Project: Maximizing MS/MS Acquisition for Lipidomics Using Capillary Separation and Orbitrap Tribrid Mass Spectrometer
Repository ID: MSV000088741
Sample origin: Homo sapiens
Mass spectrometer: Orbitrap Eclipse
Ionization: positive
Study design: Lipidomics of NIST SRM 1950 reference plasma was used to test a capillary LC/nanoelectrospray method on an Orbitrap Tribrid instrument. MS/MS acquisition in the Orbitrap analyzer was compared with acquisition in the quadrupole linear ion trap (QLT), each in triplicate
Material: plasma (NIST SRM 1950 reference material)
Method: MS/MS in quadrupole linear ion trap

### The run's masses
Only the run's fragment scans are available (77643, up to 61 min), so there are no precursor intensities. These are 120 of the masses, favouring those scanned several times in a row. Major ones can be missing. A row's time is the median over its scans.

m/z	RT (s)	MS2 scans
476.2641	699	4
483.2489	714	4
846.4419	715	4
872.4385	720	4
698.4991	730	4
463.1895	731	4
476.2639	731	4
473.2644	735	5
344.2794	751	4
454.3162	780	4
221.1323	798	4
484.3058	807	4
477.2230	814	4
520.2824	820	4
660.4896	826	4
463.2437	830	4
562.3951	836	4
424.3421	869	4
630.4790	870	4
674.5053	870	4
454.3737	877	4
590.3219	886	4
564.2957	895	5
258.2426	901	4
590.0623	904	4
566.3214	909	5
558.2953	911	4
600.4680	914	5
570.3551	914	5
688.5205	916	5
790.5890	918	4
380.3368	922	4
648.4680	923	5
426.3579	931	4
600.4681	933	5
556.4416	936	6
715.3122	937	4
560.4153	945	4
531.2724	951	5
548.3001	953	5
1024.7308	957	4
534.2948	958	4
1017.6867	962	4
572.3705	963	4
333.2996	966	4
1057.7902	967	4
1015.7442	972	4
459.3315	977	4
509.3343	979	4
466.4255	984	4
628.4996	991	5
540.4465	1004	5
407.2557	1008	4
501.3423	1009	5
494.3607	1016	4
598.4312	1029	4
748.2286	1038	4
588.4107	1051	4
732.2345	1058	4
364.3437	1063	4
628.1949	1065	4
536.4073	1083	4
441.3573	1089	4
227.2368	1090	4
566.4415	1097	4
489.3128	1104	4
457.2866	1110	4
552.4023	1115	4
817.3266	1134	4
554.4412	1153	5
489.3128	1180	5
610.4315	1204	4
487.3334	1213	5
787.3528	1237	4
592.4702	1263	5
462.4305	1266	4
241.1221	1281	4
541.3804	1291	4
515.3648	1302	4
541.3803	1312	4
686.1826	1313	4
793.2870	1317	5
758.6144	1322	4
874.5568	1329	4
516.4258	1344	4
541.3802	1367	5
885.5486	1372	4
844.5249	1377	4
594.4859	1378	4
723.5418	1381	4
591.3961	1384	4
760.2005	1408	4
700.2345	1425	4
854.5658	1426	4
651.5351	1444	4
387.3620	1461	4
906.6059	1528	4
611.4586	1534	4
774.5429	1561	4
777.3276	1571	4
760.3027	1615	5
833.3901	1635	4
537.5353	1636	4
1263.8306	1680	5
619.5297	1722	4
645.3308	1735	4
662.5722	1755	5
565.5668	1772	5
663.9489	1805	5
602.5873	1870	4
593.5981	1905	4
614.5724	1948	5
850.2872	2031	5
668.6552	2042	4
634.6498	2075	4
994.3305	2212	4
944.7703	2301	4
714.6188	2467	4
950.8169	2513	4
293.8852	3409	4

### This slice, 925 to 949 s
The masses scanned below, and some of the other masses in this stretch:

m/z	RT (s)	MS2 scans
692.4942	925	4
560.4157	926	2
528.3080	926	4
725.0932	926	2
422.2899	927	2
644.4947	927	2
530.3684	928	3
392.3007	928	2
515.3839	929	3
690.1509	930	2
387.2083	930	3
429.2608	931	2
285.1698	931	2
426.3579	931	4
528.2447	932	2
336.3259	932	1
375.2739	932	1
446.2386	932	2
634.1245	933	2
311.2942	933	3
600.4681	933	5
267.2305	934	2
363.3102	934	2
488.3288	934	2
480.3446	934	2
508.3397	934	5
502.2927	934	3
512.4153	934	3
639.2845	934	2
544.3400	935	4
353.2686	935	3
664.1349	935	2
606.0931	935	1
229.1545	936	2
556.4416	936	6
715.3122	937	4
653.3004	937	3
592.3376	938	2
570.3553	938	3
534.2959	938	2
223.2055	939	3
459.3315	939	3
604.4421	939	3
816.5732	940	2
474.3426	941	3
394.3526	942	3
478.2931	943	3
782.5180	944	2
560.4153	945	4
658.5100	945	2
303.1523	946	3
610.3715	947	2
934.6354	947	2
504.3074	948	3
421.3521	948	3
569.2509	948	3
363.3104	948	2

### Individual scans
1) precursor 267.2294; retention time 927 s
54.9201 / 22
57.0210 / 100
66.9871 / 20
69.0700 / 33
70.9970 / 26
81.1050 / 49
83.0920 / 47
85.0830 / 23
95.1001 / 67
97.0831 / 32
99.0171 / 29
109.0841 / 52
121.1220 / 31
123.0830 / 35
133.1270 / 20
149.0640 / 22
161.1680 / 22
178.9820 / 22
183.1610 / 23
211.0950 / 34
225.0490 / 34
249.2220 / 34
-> Unknown.

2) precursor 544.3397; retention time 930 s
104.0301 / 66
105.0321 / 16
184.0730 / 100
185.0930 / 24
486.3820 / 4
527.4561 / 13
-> The ion is C28H51NO7P+.
Peaks:
- m/z 184.0730 C5H15NO4P+
- m/z 185.0930 C6H18O4P+

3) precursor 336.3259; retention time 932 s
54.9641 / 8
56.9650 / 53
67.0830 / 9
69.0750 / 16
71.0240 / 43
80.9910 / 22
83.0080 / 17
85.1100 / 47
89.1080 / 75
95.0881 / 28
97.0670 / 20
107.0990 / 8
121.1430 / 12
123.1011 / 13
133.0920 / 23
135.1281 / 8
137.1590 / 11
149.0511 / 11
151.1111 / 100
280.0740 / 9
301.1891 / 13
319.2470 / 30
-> Tentative composition C22H42NO+. Much of the strong signal is not assigned to this ion.

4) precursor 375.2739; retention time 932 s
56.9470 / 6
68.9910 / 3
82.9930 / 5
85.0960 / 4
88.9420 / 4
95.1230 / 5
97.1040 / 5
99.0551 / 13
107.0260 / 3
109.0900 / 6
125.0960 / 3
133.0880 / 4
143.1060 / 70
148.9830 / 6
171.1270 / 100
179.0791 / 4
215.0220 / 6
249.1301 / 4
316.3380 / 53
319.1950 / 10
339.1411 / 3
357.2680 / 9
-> No confident match or formula.

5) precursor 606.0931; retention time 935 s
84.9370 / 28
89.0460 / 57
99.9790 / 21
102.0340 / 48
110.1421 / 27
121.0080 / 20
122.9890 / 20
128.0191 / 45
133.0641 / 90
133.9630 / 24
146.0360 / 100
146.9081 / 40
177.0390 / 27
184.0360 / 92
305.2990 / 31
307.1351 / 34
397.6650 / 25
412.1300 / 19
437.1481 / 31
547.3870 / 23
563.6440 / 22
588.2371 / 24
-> No confident match or formula.

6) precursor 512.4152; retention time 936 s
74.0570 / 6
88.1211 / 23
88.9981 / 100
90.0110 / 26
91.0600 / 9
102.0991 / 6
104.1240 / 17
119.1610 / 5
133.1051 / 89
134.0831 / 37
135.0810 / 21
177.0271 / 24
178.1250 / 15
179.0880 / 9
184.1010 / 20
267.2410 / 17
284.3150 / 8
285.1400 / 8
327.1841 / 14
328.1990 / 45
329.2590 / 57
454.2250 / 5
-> The ion is C26H58NO8+. This scan alone may not settle the call. Much of the strong signal is not assigned to this ion.

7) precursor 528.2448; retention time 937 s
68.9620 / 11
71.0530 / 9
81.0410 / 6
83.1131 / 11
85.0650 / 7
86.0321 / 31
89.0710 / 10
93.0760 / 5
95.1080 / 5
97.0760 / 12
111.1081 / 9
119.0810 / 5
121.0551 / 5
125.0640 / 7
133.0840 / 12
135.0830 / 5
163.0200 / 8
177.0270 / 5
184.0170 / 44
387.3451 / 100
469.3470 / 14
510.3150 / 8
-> Unassigned.

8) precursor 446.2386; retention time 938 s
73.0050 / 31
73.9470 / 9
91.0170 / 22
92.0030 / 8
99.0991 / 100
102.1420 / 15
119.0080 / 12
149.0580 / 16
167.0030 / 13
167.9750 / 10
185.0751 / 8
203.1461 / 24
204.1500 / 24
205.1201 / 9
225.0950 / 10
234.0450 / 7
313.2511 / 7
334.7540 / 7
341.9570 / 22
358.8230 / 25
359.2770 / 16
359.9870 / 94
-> Tentative composition C21H36NO9+. Much of the strong signal is not assigned to this ion.

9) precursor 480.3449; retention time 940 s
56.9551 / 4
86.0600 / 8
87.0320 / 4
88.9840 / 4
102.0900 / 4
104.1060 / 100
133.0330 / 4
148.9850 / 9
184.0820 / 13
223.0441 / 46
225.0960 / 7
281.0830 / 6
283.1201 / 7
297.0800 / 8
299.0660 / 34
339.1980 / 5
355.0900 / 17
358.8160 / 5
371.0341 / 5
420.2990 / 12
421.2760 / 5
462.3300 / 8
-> Tentatively the lipid LPC O-16:1 (C24H50NO6P, [M+H]+).
Peaks:
- m/z 86.0600 C4H8NO+
- m/z 104.1060 C5H14NO+

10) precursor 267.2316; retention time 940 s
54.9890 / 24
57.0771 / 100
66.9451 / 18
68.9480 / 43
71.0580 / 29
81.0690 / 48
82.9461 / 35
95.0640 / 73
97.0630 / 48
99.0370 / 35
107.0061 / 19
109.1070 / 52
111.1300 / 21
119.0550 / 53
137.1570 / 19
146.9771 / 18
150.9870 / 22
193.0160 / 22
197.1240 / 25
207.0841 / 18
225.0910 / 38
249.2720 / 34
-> Tentative composition C17H31O2+. Much of the strong signal is not assigned to this ion.

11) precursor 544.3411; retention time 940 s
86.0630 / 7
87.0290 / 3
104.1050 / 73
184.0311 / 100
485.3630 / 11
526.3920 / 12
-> Likely formula C28H50NO7P ([M+H]+, ion C28H51NO7P+). This scan alone may not settle the call.

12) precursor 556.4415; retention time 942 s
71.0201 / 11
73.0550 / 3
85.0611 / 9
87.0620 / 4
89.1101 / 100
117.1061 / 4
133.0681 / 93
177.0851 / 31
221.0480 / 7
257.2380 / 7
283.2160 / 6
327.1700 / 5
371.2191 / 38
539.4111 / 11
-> The ion is C28H62NO9+. This scan alone may not settle the call. Much of the strong signal is not assigned to this ion.

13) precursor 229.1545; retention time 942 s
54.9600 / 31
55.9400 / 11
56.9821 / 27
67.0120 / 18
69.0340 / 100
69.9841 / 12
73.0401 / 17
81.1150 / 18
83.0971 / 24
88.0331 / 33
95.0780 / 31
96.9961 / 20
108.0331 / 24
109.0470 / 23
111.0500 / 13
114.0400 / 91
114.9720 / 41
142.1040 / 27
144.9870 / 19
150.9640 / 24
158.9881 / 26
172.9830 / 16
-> Tentative composition C11H21N2O3+. This scan alone may not settle the call.

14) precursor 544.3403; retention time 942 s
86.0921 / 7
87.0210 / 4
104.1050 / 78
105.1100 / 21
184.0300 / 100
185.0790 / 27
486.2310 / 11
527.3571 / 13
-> Likely formula C28H50NO7P ([M+H]+, ion C28H51NO7P+).

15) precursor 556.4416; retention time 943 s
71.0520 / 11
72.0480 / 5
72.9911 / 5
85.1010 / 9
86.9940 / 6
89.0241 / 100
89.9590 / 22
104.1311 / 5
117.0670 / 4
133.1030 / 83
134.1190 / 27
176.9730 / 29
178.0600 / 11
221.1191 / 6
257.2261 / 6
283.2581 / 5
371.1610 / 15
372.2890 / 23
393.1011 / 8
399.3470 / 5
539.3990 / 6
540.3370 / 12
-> The ion is C28H62NO9+. This scan alone may not settle the call. Much of the strong signal is not assigned to this ion.

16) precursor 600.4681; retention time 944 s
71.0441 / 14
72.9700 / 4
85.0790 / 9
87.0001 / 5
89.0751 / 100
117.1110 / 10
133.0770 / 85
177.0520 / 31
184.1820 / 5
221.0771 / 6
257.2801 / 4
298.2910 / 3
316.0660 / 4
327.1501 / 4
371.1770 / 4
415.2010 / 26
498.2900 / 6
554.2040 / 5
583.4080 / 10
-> Tentative composition C30H66NO10+. This scan alone may not settle the call. Much of the strong signal is not assigned to this ion.

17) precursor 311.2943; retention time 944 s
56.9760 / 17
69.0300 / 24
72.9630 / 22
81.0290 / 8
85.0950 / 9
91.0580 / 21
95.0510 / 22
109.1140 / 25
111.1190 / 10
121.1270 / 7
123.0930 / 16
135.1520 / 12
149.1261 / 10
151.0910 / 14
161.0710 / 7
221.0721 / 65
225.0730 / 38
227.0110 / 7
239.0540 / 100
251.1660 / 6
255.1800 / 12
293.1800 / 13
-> Tentative composition C20H39O2+. Much of the strong signal is not assigned to this ion.

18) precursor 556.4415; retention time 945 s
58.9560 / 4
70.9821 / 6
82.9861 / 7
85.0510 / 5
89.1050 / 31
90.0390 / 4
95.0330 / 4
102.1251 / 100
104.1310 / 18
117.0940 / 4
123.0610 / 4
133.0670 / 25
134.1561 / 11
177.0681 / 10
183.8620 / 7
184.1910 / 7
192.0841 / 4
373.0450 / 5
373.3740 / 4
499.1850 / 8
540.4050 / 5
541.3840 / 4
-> The ion is C28H62NO9+. This scan alone may not settle the call. Much of the strong signal is not assigned to this ion.

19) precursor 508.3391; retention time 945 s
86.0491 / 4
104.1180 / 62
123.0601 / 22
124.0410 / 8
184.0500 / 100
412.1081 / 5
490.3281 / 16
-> Tentative composition C25H51NO7P+. This scan alone may not settle the call.

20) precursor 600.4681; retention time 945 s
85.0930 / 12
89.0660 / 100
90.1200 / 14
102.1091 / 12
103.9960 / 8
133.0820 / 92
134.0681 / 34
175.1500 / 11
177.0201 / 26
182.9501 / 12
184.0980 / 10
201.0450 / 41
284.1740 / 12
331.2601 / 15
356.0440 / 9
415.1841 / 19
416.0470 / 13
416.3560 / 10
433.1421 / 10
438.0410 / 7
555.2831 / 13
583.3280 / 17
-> The ion is C30H66NO10+. This scan alone may not settle the call. Much of the strong signal is not assigned to this ion.

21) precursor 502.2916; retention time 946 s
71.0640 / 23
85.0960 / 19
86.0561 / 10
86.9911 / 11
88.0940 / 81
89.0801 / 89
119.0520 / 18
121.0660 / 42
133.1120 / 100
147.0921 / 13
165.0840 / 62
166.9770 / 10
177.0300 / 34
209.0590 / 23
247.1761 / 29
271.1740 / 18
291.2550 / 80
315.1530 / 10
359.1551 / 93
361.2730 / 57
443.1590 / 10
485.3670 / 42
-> lysophosphatidylethanolamine; LPE 20:4; C25H44NO7P; [M+H]+.
Peaks:
- m/z 177.0300 C6H10O4P+
- m/z 209.0590 C14H9O2+
- m/z 291.2550 C19H33NO+•
- m/z 361.2730 C23H37O3+

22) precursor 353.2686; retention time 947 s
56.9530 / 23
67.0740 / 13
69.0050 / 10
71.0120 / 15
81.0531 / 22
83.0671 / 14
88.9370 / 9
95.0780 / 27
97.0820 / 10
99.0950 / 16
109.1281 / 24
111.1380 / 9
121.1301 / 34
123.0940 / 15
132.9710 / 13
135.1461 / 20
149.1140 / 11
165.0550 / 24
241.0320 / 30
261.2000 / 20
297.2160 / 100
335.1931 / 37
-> Unassigned.

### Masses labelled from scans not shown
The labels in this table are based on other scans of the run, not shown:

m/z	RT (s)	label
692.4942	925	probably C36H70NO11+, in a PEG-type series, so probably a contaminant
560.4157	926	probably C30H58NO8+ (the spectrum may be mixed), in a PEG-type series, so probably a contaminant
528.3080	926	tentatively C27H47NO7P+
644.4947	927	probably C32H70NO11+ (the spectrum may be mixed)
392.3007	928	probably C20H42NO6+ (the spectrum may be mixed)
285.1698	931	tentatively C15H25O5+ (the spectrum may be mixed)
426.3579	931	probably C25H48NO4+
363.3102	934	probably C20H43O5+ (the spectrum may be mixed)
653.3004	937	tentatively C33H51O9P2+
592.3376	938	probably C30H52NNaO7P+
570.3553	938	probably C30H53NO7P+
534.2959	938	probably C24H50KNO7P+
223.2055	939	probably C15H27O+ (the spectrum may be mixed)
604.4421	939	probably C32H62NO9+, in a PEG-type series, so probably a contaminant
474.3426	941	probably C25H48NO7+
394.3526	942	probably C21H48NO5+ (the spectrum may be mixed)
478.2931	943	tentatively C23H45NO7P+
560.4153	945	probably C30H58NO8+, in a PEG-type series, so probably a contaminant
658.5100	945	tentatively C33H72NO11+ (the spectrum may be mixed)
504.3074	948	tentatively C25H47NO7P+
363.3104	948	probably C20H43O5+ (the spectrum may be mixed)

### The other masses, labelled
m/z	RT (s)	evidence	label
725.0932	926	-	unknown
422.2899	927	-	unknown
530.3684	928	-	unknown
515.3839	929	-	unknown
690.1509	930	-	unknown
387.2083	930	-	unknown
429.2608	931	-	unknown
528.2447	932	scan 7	unknown
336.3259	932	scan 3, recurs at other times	tentatively C22H42NO+ (the spectrum may be mixed) (perhaps background, or a peak's tail)
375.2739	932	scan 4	unknown
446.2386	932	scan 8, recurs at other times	tentatively C21H36NO9+ (the spectrum may be mixed) (perhaps background, or a peak's tail)
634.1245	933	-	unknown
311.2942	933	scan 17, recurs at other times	tentatively C20H39O2+ (the spectrum may be mixed) (perhaps background, or a peak's tail)
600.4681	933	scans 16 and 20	tentatively C30H66NO10+ (the spectrum may be mixed)
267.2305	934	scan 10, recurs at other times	tentatively C17H31O2+ (the spectrum may be mixed) (perhaps background, or a peak's tail)
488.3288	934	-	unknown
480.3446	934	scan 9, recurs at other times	tentatively LPC O-16:1, C24H50NO6P [M+H]+ (perhaps background, or a peak's tail)
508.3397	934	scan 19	tentatively C25H51NO7P+
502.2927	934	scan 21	LPE 20:4, C25H44NO7P [M+H]+
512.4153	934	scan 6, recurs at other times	probably C26H58NO8+ (the spectrum may be mixed) (perhaps background, or a peak's tail)
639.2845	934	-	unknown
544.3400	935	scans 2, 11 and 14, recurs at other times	probably C28H50NO7P [M+H]+ (perhaps background, or a peak's tail)
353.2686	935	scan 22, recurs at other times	unknown (perhaps background, or a peak's tail)
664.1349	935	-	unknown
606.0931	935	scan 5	unknown
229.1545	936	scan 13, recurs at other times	tentatively C11H21N2O3+ (perhaps background, or a peak's tail)
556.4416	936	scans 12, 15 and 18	probably C28H62NO9+ (the spectrum may be mixed)
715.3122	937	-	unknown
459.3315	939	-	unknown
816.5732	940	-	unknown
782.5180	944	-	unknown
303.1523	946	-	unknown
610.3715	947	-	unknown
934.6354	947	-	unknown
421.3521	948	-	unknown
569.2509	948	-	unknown